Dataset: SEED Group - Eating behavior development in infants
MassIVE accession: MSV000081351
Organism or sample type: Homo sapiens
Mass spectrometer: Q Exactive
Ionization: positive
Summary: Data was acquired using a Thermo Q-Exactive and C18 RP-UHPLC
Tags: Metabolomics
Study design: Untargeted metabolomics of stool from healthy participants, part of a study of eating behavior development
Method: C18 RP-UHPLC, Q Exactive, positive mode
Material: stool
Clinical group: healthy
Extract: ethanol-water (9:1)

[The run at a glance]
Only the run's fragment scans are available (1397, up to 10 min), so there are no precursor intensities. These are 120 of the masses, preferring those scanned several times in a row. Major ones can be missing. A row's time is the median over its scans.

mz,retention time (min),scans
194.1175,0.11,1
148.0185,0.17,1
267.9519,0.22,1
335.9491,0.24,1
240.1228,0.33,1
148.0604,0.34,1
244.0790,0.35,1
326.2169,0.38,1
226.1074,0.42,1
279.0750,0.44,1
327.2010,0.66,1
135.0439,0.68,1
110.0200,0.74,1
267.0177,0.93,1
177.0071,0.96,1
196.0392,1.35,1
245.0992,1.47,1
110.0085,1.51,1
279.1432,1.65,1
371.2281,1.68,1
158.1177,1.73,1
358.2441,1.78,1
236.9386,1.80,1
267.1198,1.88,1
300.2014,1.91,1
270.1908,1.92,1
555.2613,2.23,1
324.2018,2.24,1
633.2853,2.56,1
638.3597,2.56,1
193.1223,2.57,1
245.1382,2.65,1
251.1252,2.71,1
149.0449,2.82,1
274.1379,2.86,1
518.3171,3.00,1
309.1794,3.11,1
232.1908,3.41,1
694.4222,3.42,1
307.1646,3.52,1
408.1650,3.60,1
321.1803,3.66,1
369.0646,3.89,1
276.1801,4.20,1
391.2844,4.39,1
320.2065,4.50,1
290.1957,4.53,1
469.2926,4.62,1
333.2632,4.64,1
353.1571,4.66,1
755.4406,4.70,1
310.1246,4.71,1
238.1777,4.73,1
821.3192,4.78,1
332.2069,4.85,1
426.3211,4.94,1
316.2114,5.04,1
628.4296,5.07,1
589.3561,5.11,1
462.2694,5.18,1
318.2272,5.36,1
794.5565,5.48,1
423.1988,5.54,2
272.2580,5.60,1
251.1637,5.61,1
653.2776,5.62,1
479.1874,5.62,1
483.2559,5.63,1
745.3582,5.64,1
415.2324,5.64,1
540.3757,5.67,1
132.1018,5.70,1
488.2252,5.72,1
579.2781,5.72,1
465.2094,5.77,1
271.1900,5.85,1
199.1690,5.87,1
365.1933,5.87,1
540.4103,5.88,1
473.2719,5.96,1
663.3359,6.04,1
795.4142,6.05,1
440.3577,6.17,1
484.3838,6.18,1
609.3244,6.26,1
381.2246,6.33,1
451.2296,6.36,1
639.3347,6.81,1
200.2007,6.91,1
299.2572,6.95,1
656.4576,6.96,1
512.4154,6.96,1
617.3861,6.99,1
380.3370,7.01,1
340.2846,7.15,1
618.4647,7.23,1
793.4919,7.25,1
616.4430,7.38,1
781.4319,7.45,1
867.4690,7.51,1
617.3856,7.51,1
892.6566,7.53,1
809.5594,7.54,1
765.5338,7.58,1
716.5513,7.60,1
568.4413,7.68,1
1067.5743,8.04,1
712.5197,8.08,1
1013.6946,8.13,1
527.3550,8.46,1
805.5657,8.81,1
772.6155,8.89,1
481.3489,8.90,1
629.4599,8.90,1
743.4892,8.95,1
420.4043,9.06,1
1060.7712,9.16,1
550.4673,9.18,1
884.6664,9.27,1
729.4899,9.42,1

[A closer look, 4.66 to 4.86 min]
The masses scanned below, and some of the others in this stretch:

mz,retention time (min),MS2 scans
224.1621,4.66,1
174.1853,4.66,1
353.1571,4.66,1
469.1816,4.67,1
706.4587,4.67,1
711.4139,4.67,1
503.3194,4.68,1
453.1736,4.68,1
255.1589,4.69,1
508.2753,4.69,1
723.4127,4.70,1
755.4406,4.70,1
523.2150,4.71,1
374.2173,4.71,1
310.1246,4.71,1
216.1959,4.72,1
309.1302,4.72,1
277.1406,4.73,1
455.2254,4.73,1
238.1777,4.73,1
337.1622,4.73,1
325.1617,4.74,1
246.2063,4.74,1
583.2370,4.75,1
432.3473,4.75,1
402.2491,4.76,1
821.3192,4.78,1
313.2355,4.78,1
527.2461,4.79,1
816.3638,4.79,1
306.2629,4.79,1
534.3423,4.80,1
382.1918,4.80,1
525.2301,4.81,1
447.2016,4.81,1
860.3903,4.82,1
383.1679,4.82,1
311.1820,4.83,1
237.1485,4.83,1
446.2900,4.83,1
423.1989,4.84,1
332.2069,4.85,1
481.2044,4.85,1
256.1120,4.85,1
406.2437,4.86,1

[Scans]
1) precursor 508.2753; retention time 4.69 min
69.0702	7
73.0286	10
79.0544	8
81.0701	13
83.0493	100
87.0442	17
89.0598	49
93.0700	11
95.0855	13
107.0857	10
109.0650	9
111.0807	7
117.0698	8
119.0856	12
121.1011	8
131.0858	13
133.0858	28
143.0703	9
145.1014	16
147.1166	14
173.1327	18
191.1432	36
Likely formula C23H38O11 ([M+NH4]+, ion C23H42NO11+).
Annotated peaks: 69.0702 C5H9+; 73.0286 C3H5O2+; 79.0544 C6H7+; 81.0701 C6H9+; 83.0493 C5H7O+; 87.0442 C4H7O2+; 89.0598 C4H9O2+; 93.0700 C7H9+; 95.0855 C7H11+; 107.0857 C8H11+; 109.0650 C7H9O+; 111.0807 C7H11O+; 117.0698 C9H9+; 119.0856 C9H11+; 121.1011 C9H13+; 131.0858 C10H11+; 143.0703 C7H11O3+; 145.1014 C11H13+; 147.1166 C11H15+; 173.1327 C13H17+; 191.1432 C13H19O+

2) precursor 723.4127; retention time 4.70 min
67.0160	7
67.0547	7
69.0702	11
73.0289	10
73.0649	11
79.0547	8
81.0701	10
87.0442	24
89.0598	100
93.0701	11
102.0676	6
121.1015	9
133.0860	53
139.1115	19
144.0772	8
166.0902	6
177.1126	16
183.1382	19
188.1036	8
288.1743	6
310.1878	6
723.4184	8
Tentative composition C33H64NaO15+. This ion alone may not settle the call.
Annotated peaks: 67.0160 C2H4NaO+; 67.0547 C5H7+; 69.0702 C5H9+; 73.0289 C3H5O2+; 73.0649 C4H9O+; 79.0547 C6H7+; 81.0701 C6H9+; 87.0442 C4H7O2+; 89.0598 C4H9O2+; 93.0701 C7H9+; 121.1015 C9H13+; 139.1115 C9H15O+; 177.1126 C8H17O4+; 183.1382 C11H19O2+; 723.4184 precursor

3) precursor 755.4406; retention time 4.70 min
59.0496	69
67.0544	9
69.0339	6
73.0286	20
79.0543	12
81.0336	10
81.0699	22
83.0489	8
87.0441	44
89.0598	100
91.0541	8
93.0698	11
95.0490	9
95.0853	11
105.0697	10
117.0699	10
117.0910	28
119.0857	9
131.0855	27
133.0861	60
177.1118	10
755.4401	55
Likely formula C34H68O16 ([M+Na]+, ion C34H68NaO16+). This ion alone may not settle the call.
Annotated peaks: 59.0496 C3H7O+; 67.0544 C5H7+; 69.0339 C4H5O+; 73.0286 C3H5O2+; 79.0543 C6H7+; 81.0336 C5H5O+; 81.0699 C6H9+; 83.0489 C5H7O+; 87.0441 C4H7O2+; 89.0598 C4H9O2+; 91.0541 C7H7+; 93.0698 C7H9+; 95.0490 C6H7O+; 95.0853 C7H11+; 105.0697 C8H9+; 117.0699 C9H9+; 117.0910 C6H13O2+; 119.0857 C9H11+; 131.0855 C10H11+; 177.1118 C8H17O4+; 755.4401 precursor

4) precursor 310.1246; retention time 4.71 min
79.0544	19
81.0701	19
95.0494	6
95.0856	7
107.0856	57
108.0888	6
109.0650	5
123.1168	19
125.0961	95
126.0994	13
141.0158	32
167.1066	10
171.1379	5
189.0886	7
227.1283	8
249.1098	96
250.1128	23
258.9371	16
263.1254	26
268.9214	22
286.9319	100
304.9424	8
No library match. No formula scored well. Low-mass fragments fit 123.1168 C9H15+, 109.0650 C7H9O+, 107.0856 C8H11+, 95.0856 C7H11+, 95.0494 C6H7O+, 81.0701 C6H9+, 79.0544 C6H7+.

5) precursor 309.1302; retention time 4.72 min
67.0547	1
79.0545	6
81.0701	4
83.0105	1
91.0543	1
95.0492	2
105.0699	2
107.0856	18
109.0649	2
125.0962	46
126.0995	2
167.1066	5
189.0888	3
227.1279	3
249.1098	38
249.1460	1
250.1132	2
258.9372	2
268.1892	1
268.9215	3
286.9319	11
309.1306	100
Tentative composition C14H22NaO6+. A better scan would help confirm this.
Annotated peaks: 79.0545 C6H7+; 81.0701 C6H9+; 95.0492 C6H7O+; 107.0856 C8H11+; 109.0649 C7H9O+; 125.0962 C8H13O+ (C6H9NaO5 lost); 167.1066 C10H15O2+ (C4H7NaO4 lost); 189.0888 C10H14NaO2+ (C4H8O4 lost); 227.1279 C12H19O4+ (C2H3NaO2 lost); 249.1098 C12H18NaO4+ (C2H4O2 lost); 309.1306 precursor

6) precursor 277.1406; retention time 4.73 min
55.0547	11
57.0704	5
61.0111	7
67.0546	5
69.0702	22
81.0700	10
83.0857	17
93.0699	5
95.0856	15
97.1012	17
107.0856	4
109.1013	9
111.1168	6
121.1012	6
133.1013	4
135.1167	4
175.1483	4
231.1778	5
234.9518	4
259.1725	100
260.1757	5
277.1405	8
Tentative composition C14H22NaO4+. A better scan would help confirm this. Much of the strong signal is not assigned to this ion.

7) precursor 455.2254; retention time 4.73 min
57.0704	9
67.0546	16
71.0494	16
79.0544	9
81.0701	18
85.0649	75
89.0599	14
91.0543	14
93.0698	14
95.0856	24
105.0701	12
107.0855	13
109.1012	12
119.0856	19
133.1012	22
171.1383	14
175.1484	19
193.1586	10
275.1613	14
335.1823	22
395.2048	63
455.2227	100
Likely formula C21H36O9 ([M+Na]+, ion C21H36NaO9+).
Annotated peaks: 57.0704 C4H9+; 67.0546 C5H7+; 71.0494 C4H7O+; 79.0544 C6H7+; 81.0701 C6H9+; 85.0649 C5H9O+; 89.0599 C4H9O2+; 91.0543 C7H7+; 93.0698 C7H9+; 95.0856 C7H11+; 105.0701 C8H9+; 107.0855 C8H11+; 109.1012 C8H13+; 119.0856 C9H11+; 171.1383 C10H19O2+; 175.1484 C13H19+; 193.1586 C13H21O+; 275.1613 C15H24NaO3+ (C6H12O6 lost); 335.1823 C17H28NaO5+ (C4H8O4 lost); 395.2048 C19H32NaO7+ (C2H4O2 lost); 455.2227 precursor

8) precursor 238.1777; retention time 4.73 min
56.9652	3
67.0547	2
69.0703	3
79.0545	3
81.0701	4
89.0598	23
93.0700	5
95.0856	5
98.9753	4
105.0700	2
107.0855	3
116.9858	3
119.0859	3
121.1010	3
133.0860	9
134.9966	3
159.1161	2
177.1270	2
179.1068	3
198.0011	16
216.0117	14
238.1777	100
Likely formula C12H25NO2 ([M+Na]+, ion C12H25NNaO2+). This ion alone may not settle the call.
Annotated peaks: 67.0547 C5H7+; 69.0703 C5H9+ (C7H16NNaO2 lost); 79.0545 C6H7+; 81.0701 C6H9+; 93.0700 C7H9+; 95.0856 C7H11+; 105.0700 C8H9+; 107.0855 C8H11+; 119.0859 C9H11+; 121.1010 C9H13+; 238.1777 precursor

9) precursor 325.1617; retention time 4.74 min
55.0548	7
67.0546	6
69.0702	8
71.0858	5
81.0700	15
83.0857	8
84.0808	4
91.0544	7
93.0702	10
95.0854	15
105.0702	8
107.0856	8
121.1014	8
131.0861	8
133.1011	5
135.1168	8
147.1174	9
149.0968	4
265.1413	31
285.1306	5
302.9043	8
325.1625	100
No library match. No formula scored well. Losses from the precursor: C2H4O2 to 265.1413. Low-mass fragments fit 149.0968 C10H13O+, 147.1174 C11H15+, 135.1168 C10H15+, 131.0861 C10H11+, 121.1014 C9H13+, 107.0856 C8H11+, 105.0702 C8H9+, 95.0854 C7H11+, 93.0702 C7H9+, 91.0544 C7H7+, 84.0808 C5H10N+, 83.0857 C6H11+, 81.0700 C6H9+, 71.0858 C5H11+, 69.0702 C5H9+, 67.0546 C5H7+, 55.0548 C4H7+. Often a marker: 91.0544 (benzyl or tropylium); isomers are possible.

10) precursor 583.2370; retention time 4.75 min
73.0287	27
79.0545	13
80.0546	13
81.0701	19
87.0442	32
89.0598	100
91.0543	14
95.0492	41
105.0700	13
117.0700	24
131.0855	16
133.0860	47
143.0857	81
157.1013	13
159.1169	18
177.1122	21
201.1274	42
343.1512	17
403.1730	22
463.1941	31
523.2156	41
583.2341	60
Tentative composition C26H40NaO13+. A better scan would help confirm this.
Annotated peaks: 73.0287 C3H5O2+; 79.0545 C6H7+; 81.0701 C6H9+; 87.0442 C4H7O2+; 89.0598 C4H9O2+; 91.0543 C7H7+; 95.0492 C6H7O+; 105.0700 C8H9+; 117.0700 C9H9+; 131.0855 C10H11+; 143.0857 C11H11+; 157.1013 C12H13+; 159.1169 C12H15+; 177.1122 C8H17O4+; 201.1274 C14H17O+; 343.1512 C18H24NaO5+; 403.1730 C20H28NaO7+ (C6H12O6 lost); 523.2156 C24H36NaO11+ (C2H4O2 lost); 583.2341 precursor

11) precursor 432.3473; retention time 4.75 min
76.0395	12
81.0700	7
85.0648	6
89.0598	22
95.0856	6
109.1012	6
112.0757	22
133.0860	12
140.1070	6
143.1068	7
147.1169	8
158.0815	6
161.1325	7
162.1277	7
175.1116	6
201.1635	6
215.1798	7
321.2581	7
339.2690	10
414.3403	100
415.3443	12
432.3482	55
Likely formula C27H45NO3 ([M+H]+, ion C27H46NO3+).

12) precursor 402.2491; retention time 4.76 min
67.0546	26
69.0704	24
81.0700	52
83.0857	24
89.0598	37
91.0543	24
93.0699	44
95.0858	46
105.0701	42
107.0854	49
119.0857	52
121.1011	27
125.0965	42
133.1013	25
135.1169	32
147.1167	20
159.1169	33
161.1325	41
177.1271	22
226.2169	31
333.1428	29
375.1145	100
Tentative composition C20H36NO7+. A better scan would help confirm this.
Annotated peaks: 67.0546 C5H7+; 69.0704 C5H9+; 81.0700 C6H9+; 83.0857 C6H11+; 89.0598 C4H9O2+; 91.0543 C7H7+; 93.0699 C7H9+; 95.0858 C7H11+; 105.0701 C8H9+; 107.0854 C8H11+; 119.0857 C9H11+; 121.1011 C9H13+; 125.0965 C8H13O+; 135.1169 C10H15+; 147.1167 C11H15+; 159.1169 C12H15+; 161.1325 C12H17+; 177.1271 C12H17O+; 226.2169 C14H28NO+ (C6H8O6 lost)

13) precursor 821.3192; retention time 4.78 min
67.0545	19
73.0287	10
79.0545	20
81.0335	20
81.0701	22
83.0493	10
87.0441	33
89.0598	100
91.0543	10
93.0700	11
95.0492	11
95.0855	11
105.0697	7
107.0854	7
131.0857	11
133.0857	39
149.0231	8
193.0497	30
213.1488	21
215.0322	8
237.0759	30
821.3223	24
Likely formula C38H54O18 ([M+Na]+, ion C38H54NaO18+). This ion alone may not settle the call.
Annotated peaks: 67.0545 C5H7+; 73.0287 C3H5O2+; 79.0545 C6H7+; 81.0335 C5H5O+; 81.0701 C6H9+; 83.0493 C5H7O+; 87.0441 C4H7O2+; 89.0598 C4H9O2+; 91.0543 C7H7+; 93.0700 C7H9+; 95.0492 C6H7O+; 95.0855 C7H11+; 105.0697 C8H9+; 107.0854 C8H11+; 131.0857 C10H11+; 149.0231 C8H5O3+; 193.0497 C10H9O4+; 213.1488 C12H21O3+; 215.0322 C10H8NaO4+; 237.0759 C12H13O5+; 821.3223 precursor

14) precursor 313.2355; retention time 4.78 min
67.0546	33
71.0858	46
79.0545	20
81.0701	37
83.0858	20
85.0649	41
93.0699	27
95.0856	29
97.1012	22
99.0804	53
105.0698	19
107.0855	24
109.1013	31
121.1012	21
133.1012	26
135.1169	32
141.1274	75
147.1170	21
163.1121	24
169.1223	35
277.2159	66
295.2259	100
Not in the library, but it fragments like FA 18:2;O offset by +15.9949 = +O. (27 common, 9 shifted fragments) Ion C18H33O4+, neutral C18H32O4. Reads as an extra oxygen (hydroxylated or oxidized form). The scaffold is a hypothesis.
Annotated peaks: 67.0546 C5H7+; 71.0858 C5H11+; 79.0545 C6H7+; 81.0701 C6H9+; 83.0858 C6H11+; 85.0649 C5H9O+; 93.0699 C7H9+; 95.0856 C7H11+; 97.1012 C7H13+; 99.0804 C6H11O+; 105.0698 C8H9+; 107.0855 C8H11+; 109.1013 C8H13+; 121.1012 C9H13+ (C9H20O4 lost); 135.1169 C10H15+ (C8H18O4 lost); 147.1170 C11H15+; 163.1121 C11H15O+; 169.1223 C10H17O2+ (C8H16O2 lost); 277.2159 C18H29O2+ (2 H2O lost); 295.2259 C18H31O3+ (H2O lost)

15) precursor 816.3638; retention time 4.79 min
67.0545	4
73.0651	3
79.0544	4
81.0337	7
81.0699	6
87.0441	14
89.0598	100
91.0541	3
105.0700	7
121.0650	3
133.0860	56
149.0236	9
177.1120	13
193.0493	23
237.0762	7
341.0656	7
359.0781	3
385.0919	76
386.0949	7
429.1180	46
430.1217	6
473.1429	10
Comes out with scan 13, and together they fit one molecule, C38H54O18, as [M+Na]+ there and [M+NH4]+ here. That would make the ion C38H58NO18+.
Annotated peaks: 81.0337 C5H5O+; 81.0699 C6H9+; 87.0441 C4H7O2+; 89.0598 C4H9O2+; 105.0700 C8H9+; 149.0236 C8H5O3+; 177.1120 C8H17O4+; 193.0493 C10H9O4+; 237.0762 C12H13O5+; 341.0656 C18H13O7+; 385.0919 C20H17O8+; 429.1180 C22H21O9+

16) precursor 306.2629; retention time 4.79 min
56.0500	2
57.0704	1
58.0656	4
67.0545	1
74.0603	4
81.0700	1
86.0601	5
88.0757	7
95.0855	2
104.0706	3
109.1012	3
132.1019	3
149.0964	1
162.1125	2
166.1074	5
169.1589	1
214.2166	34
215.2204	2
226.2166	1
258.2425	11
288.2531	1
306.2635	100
Tentative composition C16H36NO4+.
Annotated peaks: 56.0500 C3H6N+; 57.0704 C4H9+; 58.0656 C3H8N+; 67.0545 C5H7+; 74.0603 C3H8NO+; 81.0700 C6H9+; 86.0601 C4H8NO+; 88.0757 C4H10NO+; 95.0855 C7H11+; 104.0706 C4H10NO2+; 109.1012 C8H13+; 132.1019 C6H14NO2+ (C10H22O2 lost); 162.1125 C7H16NO3+ (C9H20O lost); 166.1074 C6H16NO4+ (C10H20 lost); 214.2166 C13H28NO+ (C3H8O3 lost); 258.2425 C15H32NO2+ (CH4O2 lost); 288.2531 C16H34NO3+ (H2O lost); 306.2635 precursor
Chance of each structure for C16H35NO4 [M+H]+: 3-[decyl(2,3-dihydroxypropyl)amino]propane-1,2-diol, CCCCCCCCCCN(CC(O)CO)CC(O)CO: 0.09; CCCCCCCCCC[N+]([O-])(CCO)CCOCCO (in silico): 0.06; none of these: 0.85

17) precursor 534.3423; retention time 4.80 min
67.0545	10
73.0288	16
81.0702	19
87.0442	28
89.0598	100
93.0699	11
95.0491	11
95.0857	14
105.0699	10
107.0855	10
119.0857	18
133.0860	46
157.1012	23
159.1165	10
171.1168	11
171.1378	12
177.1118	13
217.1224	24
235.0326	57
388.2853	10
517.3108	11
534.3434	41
Tentative composition C30H48NO7+.
Annotated peaks: 67.0545 C5H7+; 73.0288 C3H5O2+; 81.0702 C6H9+; 87.0442 C4H7O2+; 93.0699 C7H9+; 95.0491 C6H7O+; 95.0857 C7H11+; 105.0699 C8H9+; 107.0855 C8H11+; 119.0857 C9H11+; 157.1012 C12H13+; 159.1165 C12H15+; 171.1168 C13H15+; 171.1378 C10H19O2+; 217.1224 C14H17O2+; 388.2853 C24H38NO3+ (C6H10O4 lost); 534.3434 precursor

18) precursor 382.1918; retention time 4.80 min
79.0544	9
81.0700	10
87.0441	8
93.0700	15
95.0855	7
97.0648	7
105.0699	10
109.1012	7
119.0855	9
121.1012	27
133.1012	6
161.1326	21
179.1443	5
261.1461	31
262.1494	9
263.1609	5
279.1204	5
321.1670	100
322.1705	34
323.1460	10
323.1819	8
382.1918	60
Likely formula C18H30O7 ([M+Na]+, ion C18H30NaO7+). What was isolated is the M+1 isotope of that ion.

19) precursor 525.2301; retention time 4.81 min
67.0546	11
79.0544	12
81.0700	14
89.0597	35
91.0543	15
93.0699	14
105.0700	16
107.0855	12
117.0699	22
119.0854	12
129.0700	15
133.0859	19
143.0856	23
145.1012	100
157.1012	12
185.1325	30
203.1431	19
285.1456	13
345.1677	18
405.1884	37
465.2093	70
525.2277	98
Likely formula C24H38O11 ([M+Na]+, ion C24H38NaO11+).
Annotated peaks: 67.0546 C5H7+; 79.0544 C6H7+; 81.0700 C6H9+; 89.0597 C4H9O2+; 91.0543 C7H7+; 93.0699 C7H9+; 105.0700 C8H9+; 107.0855 C8H11+; 117.0699 C9H9+; 119.0854 C9H11+; 129.0700 C10H9+; 143.0856 C11H11+; 145.1012 C11H13+; 157.1012 C12H13+; 185.1325 C14H17+; 203.1431 C14H19O+; 285.1456 C16H22NaO3+; 345.1677 C18H26NaO5+ (C6H12O6 lost); 405.1884 C20H30NaO7+ (C4H8O4 lost); 465.2093 C22H34NaO9+ (C2H4O2 lost); 525.2277 precursor

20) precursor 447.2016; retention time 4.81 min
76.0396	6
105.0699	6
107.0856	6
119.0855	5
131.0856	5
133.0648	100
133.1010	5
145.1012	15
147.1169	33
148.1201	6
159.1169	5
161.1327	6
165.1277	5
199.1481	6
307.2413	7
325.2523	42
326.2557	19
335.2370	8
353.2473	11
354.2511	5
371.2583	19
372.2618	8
Tentative composition C24H31O8+.
Annotated peaks: 105.0699 C8H9+; 107.0856 C8H11+; 119.0855 C9H11+; 131.0856 C10H11+; 133.0648 C9H9O+; 145.1012 C11H13+; 147.1169 C11H15+; 159.1169 C12H15+; 161.1327 C12H17+; 165.1277 C11H17O+; 199.1481 C15H19+

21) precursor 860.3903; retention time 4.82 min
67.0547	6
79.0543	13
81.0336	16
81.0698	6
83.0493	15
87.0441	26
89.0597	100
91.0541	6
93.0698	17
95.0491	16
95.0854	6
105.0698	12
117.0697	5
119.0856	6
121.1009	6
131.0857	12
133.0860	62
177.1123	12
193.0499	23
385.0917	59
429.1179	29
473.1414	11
Likely formula C40H58O19 ([M+NH4]+, ion C40H62NO19+).
Annotated peaks: 67.0547 C5H7+; 79.0543 C6H7+; 81.0336 C5H5O+; 81.0698 C6H9+; 83.0493 C5H7O+; 87.0441 C4H7O2+; 89.0597 C4H9O2+; 91.0541 C7H7+; 93.0698 C7H9+; 95.0491 C6H7O+; 95.0854 C7H11+; 105.0698 C8H9+; 117.0697 C9H9+; 119.0856 C9H11+; 121.1009 C9H13+; 131.0857 C10H11+; 177.1123 C8H17O4+; 193.0499 C10H9O4+; 385.0917 C20H17O8+; 429.1179 C22H21O9+; 473.1414 C34H19NO2+•

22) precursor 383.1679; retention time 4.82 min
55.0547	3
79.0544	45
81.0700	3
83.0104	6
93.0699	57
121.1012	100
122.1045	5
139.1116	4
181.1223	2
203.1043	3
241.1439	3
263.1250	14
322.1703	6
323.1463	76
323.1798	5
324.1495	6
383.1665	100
Likely formula C17H28O8 ([M+Na]+, ion C17H28NaO8+).
Annotated peaks: 79.0544 C6H7+; 83.0104 C2H4NaO2+; 93.0699 C7H9+; 121.1012 C9H13+; 263.1250 C13H20NaO4+ (C4H8O4 lost); 323.1463 C15H24NaO6+ (C2H4O2 lost); 383.1665 precursor
Chance of each structure for C17H28O8 [M+Na]+: 4,6,8-triacetyloxynonan-2-yl acetate, CC(=O)OC(C)CC(CC(CC(C)OC(C)=O)OC(C)=O)OC(C)=O: 0.06; [(2R,3R,4R,5S)-3,4,5-triacetyloxynonan-2-yl] acetate, CCCCC(OC(C)=O)C(OC(C)=O)C(OC(C)=O)C(C)OC(C)=O: 0.04; none of these: 0.90

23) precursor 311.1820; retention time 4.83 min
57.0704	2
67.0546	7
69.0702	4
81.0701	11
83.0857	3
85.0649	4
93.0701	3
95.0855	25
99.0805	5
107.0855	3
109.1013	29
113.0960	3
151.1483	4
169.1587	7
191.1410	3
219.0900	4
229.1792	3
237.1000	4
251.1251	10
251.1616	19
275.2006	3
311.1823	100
Likely formula C15H28O5 ([M+Na]+, ion C15H28NaO5+). A better scan would help confirm this.
Annotated peaks: 57.0704 C4H9+; 67.0546 C5H7+; 69.0702 C5H9+; 81.0701 C6H9+; 83.0857 C6H11+; 85.0649 C5H9O+; 93.0701 C7H9+; 95.0855 C7H11+; 99.0805 C6H11O+; 107.0855 C8H11+; 109.1013 C8H13+; 113.0960 C7H13O+ (C8H15NaO4 lost); 151.1483 C11H19+ (C4H9NaO5 lost); 169.1587 C11H21O+ (C4H7NaO4 lost); 191.1410 C11H20NaO+ (C4H8O4 lost); 229.1792 C13H25O3+ (C2H3NaO2 lost); 251.1251 C12H20NaO4+ (C3H8O lost); 251.1616 C13H24NaO3+ (C2H4O2 lost); 311.1823 precursor

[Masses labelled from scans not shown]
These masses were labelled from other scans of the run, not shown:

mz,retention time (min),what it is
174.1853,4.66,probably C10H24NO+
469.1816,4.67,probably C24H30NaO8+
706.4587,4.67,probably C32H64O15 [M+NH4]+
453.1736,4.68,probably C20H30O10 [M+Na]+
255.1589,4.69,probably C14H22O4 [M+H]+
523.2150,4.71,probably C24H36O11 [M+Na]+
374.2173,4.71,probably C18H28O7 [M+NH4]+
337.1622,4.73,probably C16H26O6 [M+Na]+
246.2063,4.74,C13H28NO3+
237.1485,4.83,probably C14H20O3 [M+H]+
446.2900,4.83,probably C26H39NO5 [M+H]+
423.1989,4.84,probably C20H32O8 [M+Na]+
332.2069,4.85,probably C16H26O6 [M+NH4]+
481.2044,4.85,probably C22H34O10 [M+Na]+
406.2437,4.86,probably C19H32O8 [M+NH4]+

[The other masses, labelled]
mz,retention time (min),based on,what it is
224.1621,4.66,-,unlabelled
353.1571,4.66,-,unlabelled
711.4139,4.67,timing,probably [M+Na]+ of the molecule that gives 706.4587 (C32H64O15)
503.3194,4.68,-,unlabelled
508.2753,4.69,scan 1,probably C23H38O11 [M+NH4]+
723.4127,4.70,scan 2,tentatively C33H64NaO15+
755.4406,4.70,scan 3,probably C34H68O16 [M+Na]+
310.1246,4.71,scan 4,unlabelled
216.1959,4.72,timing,probably [M+H]+ of the molecule that gives 238.1777 (C12H25NO2)
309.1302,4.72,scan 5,tentatively C14H22NaO6+
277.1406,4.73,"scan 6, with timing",probably [M+Na]+ of the molecule that gives 255.1589 (C14H22O4)
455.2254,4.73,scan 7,probably C21H36O9 [M+Na]+
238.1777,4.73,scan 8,probably C12H25NO2 [M+Na]+
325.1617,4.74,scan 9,unlabelled
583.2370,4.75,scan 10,tentatively C26H40NaO13+
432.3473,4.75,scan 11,probably C27H45NO3 [M+H]+
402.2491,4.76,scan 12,tentatively C20H36NO7+
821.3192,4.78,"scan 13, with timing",probably [M+Na]+ of the molecule that gives 816.3638 (C38H54O18)
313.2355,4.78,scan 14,C18H33O4+
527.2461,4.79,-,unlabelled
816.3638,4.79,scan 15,probably C38H54O18 [M+NH4]+
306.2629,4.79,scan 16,tentatively C16H36NO4+
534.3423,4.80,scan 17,tentatively C30H48NO7+
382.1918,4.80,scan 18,perhaps an isotope peak of C18H30NaO7+
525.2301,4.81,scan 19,probably C24H38O11 [M+Na]+
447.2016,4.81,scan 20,tentatively C24H31O8+
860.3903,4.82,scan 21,probably C40H58O19 [M+NH4]+
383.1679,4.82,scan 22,probably C17H28O8 [M+Na]+
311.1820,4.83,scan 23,probably C15H28O5 [M+Na]+
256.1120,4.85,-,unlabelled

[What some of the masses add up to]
- At 4.67 min, 2 masses probably come from one molecule, C32H64O15: 706.4587 [M+NH4]+ and 711.4139 [M+Na]+.
- At 4.69 min, 2 masses probably come from one molecule, C14H22O4: 255.1589 [M+H]+ and 277.1406 [M+Na]+.
- At 4.73 min, 2 masses probably come from one molecule, C12H25NO2: 238.1777 [M+Na]+ and 216.1959 [M+H]+.
- At 4.79 min, 2 masses probably come from one molecule, C38H54O18: 816.3638 [M+NH4]+ and 821.3192 [M+Na]+.